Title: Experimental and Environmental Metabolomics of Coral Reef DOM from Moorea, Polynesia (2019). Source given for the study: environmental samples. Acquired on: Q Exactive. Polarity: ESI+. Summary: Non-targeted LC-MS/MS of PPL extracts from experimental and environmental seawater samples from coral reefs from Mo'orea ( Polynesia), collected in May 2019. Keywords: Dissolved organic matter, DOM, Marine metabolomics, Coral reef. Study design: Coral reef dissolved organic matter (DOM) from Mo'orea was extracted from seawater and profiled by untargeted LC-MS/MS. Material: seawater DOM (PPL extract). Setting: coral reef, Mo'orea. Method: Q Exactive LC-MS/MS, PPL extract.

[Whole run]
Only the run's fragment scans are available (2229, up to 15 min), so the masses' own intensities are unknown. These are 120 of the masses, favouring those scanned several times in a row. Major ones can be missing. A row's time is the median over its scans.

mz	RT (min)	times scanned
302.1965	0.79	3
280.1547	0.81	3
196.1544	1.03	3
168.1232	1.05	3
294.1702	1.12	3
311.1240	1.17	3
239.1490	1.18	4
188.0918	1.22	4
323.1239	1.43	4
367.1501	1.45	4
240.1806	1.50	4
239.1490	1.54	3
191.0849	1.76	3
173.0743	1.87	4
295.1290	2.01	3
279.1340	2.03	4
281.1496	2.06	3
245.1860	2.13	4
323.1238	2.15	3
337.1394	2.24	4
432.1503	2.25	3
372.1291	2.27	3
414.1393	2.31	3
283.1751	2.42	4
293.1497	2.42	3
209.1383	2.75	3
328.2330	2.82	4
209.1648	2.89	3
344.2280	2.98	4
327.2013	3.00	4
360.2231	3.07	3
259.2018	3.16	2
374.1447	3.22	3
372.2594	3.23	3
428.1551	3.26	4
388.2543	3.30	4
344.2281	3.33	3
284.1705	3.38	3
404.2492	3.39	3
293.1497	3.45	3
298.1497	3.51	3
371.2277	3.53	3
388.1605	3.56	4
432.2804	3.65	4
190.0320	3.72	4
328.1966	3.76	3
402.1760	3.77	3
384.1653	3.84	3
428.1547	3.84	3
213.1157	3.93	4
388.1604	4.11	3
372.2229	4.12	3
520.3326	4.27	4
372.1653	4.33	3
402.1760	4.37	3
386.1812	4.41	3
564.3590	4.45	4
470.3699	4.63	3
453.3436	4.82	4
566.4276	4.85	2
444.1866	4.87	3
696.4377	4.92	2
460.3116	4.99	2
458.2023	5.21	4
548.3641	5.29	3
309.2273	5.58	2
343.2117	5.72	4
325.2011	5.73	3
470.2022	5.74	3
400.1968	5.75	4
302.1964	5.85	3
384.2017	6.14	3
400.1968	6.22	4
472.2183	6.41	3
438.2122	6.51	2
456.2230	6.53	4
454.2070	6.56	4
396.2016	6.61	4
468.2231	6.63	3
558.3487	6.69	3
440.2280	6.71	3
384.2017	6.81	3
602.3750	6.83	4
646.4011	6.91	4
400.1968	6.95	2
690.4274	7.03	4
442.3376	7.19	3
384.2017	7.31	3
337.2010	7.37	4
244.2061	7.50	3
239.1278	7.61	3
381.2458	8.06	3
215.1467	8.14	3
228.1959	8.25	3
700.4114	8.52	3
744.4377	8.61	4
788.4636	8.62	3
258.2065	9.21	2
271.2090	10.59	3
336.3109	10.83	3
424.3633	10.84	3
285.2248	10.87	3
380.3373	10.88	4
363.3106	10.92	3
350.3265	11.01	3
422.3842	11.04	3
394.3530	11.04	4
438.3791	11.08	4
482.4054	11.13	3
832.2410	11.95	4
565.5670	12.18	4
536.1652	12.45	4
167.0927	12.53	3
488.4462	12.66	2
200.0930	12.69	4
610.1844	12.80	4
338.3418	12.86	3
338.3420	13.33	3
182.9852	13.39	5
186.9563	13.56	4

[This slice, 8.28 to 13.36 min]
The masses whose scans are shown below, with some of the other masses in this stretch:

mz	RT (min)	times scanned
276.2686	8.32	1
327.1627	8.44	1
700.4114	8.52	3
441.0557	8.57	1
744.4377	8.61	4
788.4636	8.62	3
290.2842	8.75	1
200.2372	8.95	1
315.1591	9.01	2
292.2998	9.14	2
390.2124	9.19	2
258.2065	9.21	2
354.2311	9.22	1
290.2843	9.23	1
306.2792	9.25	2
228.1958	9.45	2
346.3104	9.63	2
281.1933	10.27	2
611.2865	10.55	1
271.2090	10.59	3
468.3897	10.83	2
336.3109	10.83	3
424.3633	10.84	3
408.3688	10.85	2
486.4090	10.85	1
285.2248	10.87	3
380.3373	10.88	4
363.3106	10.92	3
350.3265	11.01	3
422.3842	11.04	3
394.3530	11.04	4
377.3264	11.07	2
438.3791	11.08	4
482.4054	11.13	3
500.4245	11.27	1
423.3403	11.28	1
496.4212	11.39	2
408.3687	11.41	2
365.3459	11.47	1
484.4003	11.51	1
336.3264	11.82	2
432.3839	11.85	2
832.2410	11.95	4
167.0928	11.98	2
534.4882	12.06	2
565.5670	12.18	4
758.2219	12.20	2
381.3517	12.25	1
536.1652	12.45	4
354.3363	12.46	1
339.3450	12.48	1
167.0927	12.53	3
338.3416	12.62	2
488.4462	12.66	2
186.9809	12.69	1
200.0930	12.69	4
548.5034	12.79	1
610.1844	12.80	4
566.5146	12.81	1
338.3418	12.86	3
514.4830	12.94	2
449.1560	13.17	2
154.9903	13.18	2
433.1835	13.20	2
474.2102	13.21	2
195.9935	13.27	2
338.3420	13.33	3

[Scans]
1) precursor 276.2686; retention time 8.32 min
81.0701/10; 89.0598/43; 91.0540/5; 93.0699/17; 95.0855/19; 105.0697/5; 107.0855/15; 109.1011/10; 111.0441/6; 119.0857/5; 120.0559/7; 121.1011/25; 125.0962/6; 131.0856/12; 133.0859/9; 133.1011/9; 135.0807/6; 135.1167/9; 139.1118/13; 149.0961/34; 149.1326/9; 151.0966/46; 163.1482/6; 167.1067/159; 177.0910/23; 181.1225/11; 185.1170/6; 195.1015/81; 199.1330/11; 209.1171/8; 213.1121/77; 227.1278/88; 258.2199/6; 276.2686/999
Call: Best ion formula, uncertain: C19H34N+. A better scan would help confirm this.

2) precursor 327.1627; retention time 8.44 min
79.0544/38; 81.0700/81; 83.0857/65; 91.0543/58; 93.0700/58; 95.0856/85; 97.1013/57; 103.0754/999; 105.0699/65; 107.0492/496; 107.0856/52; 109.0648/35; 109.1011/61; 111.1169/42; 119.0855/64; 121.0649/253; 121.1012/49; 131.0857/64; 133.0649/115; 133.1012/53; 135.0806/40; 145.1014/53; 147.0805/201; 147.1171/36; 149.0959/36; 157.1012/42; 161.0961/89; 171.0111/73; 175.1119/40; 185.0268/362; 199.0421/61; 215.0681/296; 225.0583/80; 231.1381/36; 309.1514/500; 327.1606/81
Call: Losses from the precursor: H2O to 309.1514. Fragment formulas: 309.1514 C17H25O3S+, 107.0492 C7H7O+, 103.0754 C5H11O2+. Best ion formula, uncertain: C17H27O4S+. Confidence 0.76.

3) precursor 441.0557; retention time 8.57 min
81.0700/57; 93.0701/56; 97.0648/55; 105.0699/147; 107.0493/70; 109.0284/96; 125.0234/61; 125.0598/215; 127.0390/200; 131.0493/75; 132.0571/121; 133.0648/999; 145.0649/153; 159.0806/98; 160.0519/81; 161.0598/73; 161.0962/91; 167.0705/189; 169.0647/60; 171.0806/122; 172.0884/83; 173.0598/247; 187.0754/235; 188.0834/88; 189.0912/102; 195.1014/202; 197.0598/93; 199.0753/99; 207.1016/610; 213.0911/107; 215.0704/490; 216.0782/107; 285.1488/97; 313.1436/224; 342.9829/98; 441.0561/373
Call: Likely calcium adduct ion: CaC14H20NO11Na+. Confidence 0.51.

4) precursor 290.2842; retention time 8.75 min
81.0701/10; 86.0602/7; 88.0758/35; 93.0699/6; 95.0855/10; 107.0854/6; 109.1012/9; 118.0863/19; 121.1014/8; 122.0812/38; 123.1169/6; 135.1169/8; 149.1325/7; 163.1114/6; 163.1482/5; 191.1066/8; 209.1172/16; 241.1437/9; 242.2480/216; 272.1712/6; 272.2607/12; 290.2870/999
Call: Small ions: 88.0758 C4H10NO+. No confident formula. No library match.

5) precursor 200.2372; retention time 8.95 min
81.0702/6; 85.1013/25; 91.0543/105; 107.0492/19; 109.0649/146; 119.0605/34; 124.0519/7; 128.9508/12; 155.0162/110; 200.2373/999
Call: Best ion formula, uncertain: C13H30N+.

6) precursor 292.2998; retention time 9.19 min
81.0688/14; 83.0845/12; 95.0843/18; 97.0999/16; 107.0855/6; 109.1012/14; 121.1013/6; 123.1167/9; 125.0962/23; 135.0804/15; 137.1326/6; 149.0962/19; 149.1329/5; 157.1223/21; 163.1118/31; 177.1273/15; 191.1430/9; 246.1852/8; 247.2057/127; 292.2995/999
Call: Composition C20H38N+; not identified further. A better scan would help confirm this.

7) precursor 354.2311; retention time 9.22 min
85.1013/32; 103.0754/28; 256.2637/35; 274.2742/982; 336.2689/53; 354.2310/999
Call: Losses from the precursor: SO3 to 274.2742. Formula candidates: C16H36NO5S+ 0.37. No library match.

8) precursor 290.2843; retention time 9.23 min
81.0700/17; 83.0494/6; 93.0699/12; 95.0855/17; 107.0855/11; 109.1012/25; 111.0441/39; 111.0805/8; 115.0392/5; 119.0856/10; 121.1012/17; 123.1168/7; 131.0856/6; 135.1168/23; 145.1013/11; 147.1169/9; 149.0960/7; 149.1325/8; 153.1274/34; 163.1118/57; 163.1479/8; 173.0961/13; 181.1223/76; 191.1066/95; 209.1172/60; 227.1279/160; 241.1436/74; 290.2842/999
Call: Composition C20H36N+; not identified further. A better scan would help confirm this.

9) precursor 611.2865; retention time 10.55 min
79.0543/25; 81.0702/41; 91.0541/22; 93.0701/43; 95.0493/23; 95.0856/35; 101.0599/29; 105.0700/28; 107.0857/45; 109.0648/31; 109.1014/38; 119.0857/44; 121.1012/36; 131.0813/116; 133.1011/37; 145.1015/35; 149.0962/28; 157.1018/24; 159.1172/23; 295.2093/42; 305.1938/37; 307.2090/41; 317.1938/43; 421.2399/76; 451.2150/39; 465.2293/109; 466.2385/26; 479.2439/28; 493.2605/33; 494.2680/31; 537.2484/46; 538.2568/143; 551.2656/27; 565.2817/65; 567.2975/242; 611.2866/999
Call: Losses from the precursor: CO2 to 567.2975, CH2O2 to 565.2817, C5H8O4 to 479.2439, C6H10O4 to 465.2293. Peaks explained: 567.2975 C34H39N4O4+, 565.2817 C34H37N4O4+, 465.2293 C29H29N4O2+, 131.0813 C5H11N2O2+. Best ion formula, uncertain: C35H39N4O6+. Confidence 0.56.

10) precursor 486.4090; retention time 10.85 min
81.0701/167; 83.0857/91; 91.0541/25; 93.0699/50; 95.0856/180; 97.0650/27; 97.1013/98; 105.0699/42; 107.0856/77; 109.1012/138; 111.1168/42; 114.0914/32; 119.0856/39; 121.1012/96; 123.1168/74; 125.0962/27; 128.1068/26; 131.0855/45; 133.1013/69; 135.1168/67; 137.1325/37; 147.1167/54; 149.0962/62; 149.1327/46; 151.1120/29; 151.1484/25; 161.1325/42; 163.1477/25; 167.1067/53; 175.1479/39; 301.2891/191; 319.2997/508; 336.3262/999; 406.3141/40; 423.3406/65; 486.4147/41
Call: Small ions: 121.1012 C9H13+, 109.1012 C8H13+, 97.1013 C7H13+, 95.0856 C7H11+, 81.0701 C6H9+. Formula candidates: C27H56N3O2S+ 0.17. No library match.

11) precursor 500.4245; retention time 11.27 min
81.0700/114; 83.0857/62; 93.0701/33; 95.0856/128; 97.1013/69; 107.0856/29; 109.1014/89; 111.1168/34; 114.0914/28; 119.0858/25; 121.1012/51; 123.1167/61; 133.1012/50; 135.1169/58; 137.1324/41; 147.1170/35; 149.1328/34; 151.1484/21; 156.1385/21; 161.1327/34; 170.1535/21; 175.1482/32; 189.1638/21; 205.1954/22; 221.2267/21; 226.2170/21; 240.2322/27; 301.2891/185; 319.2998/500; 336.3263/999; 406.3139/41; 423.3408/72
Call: Small ions: 109.1014 C8H13+, 97.1013 C7H13+, 95.0856 C7H11+, 83.0857 C6H11+, 81.0700 C6H9+. No confident formula. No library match.

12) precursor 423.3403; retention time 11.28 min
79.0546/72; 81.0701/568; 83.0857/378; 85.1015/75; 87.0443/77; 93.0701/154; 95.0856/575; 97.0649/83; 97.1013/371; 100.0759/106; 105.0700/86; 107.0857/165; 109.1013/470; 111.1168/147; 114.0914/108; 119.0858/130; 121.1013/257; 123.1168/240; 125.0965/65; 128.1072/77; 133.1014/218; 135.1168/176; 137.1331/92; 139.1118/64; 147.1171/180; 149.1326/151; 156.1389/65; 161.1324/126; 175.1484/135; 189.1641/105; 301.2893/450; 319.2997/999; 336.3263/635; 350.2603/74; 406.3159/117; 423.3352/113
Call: Formula candidates: C25H47N2OS+ 0.54. The first would be C25H46N2OS as [M+H]+. Assuming C25H47N2OS+: fragment formulas: 336.3263 C22H42NO+, 319.2997 C22H39O+, 95.0856 C7H11+, 81.0701 C6H9+. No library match.

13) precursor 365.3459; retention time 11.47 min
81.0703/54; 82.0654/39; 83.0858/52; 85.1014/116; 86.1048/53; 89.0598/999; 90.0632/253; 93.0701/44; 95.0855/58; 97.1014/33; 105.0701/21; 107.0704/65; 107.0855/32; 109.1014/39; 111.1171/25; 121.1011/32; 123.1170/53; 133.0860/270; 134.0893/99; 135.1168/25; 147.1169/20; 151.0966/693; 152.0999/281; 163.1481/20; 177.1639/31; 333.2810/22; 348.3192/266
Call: Losses from the precursor: NH3 to 348.3192. Small ions: 151.0966 C6H15O4+, 133.0860 C6H13O3+, 107.0704 C4H11O3+, 89.0598 C4H9O2+, 85.1014 C6H13+. No confident formula. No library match.

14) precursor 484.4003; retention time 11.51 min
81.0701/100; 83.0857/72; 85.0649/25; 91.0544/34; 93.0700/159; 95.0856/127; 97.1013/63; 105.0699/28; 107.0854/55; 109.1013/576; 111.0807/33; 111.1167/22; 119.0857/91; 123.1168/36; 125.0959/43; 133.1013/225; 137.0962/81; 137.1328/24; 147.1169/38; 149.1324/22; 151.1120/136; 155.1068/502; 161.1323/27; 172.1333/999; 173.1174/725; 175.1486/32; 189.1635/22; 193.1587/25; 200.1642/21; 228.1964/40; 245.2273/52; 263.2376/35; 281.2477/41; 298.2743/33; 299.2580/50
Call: Assigned ions: 173.1174 C9H17O3+, 172.1333 C9H18NO2+, 155.1068 C9H15O2+, 133.1013 C10H13+, 109.1013 C8H13+, 93.0700 C7H9+. C28H54NO5+; most likely C28H53NO5 as [M+H]+. No structure assigned. Confidence 0.72.

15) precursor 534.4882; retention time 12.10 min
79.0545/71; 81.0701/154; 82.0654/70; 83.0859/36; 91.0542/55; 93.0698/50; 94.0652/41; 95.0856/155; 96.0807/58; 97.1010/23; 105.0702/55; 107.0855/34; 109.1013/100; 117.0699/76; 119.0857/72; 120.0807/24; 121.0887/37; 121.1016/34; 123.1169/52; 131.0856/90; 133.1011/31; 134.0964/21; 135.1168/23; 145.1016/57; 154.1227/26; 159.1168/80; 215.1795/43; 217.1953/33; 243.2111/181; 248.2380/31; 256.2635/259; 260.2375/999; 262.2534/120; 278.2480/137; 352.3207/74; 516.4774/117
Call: Losses from the precursor: H2O to 516.4774. Fragment formulas: 260.2375 C18H30N+, 256.2635 C16H34NO+. A weak lead: Cer 34:3;O2, C34H63NO3, [M+H]+. Confidence 0.63.

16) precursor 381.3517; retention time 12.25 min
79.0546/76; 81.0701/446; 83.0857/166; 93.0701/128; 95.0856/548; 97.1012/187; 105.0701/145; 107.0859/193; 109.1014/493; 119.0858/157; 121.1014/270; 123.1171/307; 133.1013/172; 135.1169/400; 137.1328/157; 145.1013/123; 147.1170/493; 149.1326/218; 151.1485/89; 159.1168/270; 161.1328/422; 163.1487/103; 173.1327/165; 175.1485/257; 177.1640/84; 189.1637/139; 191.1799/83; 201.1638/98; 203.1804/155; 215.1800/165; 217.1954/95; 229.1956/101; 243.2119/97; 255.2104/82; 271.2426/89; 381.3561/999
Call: Formula candidates: C28H45+ 0.89. Assuming C28H45+: peaks explained: 161.1328 C12H17+, 147.1170 C11H15+, 135.1169 C10H15+, 109.1014 C8H13+, 95.0856 C7H11+, 81.0701 C6H9+. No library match.

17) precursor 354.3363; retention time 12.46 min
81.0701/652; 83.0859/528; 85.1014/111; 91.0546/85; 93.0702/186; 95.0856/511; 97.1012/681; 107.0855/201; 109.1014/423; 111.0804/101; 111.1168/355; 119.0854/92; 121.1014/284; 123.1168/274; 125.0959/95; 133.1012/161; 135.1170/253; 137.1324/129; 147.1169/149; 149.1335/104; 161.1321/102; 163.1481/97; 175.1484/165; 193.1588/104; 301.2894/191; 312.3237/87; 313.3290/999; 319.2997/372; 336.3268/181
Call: Losses from the precursor: H2O to 336.3268, H2O + NH3 to 319.2997. Peaks explained: 97.1012 C7H13+, 81.0701 C6H9+. Composition C22H44NO2+; not identified further. Confidence 0.96.

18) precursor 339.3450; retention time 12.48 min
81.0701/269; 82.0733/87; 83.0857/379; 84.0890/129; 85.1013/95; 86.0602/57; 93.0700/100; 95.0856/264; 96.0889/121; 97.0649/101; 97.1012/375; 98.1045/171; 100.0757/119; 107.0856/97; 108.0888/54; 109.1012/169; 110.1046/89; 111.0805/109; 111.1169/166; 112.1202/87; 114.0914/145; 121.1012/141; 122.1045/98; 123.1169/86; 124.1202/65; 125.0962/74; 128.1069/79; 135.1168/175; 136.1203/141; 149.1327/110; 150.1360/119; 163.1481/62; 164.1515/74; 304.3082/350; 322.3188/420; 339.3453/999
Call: Losses from the precursor: NH3 to 322.3188, H2O + NH3 to 304.3082. Composition C22H44NO+; not identified further. The selected precursor is its M+1 isotope peak. Confidence 0.98.

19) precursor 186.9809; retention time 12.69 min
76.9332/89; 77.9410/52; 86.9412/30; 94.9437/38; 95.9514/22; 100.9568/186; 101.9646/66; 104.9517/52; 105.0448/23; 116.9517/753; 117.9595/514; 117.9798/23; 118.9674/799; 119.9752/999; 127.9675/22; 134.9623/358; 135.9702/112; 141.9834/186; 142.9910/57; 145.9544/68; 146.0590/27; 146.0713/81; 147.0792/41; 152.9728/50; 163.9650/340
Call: Likely inorganic or metal-containing ion. Confidence 0.80.

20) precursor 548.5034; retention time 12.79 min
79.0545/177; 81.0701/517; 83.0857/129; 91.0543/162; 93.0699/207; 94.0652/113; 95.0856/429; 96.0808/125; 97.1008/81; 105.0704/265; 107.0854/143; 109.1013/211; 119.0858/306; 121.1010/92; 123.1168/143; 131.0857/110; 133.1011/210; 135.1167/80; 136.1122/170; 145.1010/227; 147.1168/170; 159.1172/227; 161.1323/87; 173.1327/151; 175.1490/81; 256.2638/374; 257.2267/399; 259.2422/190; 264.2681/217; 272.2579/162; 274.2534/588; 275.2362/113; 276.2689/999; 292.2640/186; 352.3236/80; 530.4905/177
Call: Assigned product ions: 276.2689 C19H34N+, 274.2534 C19H32N+. A weak lead: Cer 35:3;O2, C35H65NO3, [M+H]+. Confidence 0.81.

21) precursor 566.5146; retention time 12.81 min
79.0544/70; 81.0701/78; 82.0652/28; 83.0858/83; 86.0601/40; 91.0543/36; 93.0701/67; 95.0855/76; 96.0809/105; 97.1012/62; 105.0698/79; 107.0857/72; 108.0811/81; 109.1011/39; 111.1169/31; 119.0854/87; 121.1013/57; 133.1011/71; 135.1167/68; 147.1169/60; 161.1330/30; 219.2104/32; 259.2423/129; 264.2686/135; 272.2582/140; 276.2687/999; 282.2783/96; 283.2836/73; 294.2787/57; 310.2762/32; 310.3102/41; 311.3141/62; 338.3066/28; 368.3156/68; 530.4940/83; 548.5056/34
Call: Fragment formulas: 276.2687 C19H34N+, 272.2582 C16H34NO2+, 264.2686 C18H34N+, 259.2423 C19H31+. Probably Cer 35:2;O3, C35H67NO4, as [M+H]+. Confidence 0.74.

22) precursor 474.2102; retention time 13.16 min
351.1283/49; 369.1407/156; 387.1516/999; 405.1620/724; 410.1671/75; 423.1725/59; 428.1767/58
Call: Best ion formula, uncertain: C20H37KNO9+. This ion alone may not settle the call. Some main peaks are unassigned, so the spectrum may be mixed.

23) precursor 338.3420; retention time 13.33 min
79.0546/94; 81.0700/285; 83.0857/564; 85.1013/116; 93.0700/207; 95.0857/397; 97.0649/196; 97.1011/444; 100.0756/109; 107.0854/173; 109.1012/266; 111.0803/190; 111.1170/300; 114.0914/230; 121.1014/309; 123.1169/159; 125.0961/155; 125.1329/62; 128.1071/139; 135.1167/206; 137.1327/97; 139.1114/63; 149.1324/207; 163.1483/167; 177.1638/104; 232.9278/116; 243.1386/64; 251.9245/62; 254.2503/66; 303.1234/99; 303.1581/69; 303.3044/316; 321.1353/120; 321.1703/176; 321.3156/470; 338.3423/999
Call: Losses from the precursor: NH3 to 321.3156, H2O + NH3 to 303.3044. Assigned product ions: 321.3156 C22H41O+, 97.1011 C7H13+, 95.0857 C7H11+, 83.0857 C6H11+. C22H44NO+; most likely C22H43NO as [M+H]+. No structure assigned. Confidence 0.95. Likely class: Fatty Acyls.

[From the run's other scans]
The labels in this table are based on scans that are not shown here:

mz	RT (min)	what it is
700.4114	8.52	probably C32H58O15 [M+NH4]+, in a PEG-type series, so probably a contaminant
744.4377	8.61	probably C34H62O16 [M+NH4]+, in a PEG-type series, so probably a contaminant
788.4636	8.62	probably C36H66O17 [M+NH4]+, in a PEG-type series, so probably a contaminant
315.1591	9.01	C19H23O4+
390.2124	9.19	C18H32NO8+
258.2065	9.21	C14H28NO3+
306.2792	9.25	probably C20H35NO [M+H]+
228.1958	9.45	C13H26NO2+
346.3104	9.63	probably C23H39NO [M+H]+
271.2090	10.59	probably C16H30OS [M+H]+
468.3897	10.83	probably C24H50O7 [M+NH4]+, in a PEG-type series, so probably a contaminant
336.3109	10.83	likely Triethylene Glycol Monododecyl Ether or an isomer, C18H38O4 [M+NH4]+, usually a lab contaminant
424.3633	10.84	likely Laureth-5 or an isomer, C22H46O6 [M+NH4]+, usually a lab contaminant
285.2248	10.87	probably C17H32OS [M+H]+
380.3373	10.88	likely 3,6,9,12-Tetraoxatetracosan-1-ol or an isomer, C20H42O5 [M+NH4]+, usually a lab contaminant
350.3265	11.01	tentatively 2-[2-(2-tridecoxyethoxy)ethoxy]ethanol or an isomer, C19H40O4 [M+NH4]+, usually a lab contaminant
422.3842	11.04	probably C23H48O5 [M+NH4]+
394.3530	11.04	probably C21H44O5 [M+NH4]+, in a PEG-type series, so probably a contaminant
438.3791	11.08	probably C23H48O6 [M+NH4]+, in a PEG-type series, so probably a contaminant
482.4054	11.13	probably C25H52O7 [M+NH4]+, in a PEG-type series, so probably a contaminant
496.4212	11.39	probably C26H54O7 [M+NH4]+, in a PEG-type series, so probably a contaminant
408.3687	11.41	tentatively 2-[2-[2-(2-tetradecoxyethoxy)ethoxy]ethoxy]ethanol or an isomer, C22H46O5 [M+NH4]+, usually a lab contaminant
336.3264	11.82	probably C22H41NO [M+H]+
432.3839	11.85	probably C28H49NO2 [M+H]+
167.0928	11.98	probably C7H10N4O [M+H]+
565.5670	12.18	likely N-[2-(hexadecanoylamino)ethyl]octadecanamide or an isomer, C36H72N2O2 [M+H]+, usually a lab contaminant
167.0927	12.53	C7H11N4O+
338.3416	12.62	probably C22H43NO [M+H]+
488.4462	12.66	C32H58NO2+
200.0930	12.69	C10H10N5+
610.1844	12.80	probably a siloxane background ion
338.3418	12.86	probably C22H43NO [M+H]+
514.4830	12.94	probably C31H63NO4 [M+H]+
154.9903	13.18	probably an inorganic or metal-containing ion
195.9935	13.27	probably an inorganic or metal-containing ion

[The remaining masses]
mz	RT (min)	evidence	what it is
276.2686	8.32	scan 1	tentatively C19H34N+
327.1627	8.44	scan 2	tentatively C17H27O4S+
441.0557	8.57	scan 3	probably a calcium adduct ion
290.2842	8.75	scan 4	unassigned
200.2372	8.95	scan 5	tentatively C13H30N+
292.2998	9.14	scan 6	probably C20H38N+
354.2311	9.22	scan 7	unassigned
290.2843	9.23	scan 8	probably C20H36N+
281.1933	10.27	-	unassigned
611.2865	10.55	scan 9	tentatively C35H39N4O6+
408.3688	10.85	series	likely an ethoxylated polymer, in a series with steps of C2H4O
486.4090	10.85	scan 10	unassigned
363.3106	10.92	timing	probably [M+H]+ of the molecule that gives 380.3373 (likely 3,6,9,12-Tetraoxatetracosan-1-ol or an isomer), usually a lab contaminant
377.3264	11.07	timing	probably [M+H]+ of the molecule that gives 394.3530 (C21H44O5), in a PEG-type series, so probably a contaminant
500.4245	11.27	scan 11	unassigned
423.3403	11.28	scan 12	unassigned
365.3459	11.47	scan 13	unassigned
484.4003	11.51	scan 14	probably C28H53NO5 [M+H]+
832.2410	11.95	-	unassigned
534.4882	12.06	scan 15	tentatively Cer 34:3;O2, C34H63NO3 [M+H]+
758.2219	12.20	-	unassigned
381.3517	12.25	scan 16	unassigned
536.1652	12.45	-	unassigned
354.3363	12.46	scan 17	C22H44NO2+
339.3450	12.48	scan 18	perhaps an isotope peak of C22H44NO+
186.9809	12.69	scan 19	probably an inorganic or metal-containing ion
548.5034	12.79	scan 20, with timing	tentatively Cer 35:3;O2, C35H65NO3 [M+H]+, though it may just be [M+H-H2O]+ of the molecule that gives 566.5146 (likely Cer 35:2;O3)
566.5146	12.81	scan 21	likely Cer 35:2;O3, C35H67NO4 [M+H]+
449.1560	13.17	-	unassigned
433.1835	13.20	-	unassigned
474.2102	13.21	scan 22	tentatively C20H37KNO9+ (the spectrum may be mixed)
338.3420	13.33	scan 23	probably C22H43NO [M+H]+

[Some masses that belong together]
- At 10.88 min, 2 masses probably come from one molecule, likely 3,6,9,12-Tetraoxatetracosan-1-ol or an isomer (C20H42O5), usually a lab contaminant: 380.3373 [M+NH4]+ and 363.3106 [M+H]+.
- At 11.04 min, 2 masses probably come from one molecule, C21H44O5, in a PEG-type series, so probably a contaminant: 394.3530 [M+NH4]+ and 377.3264 [M+H]+.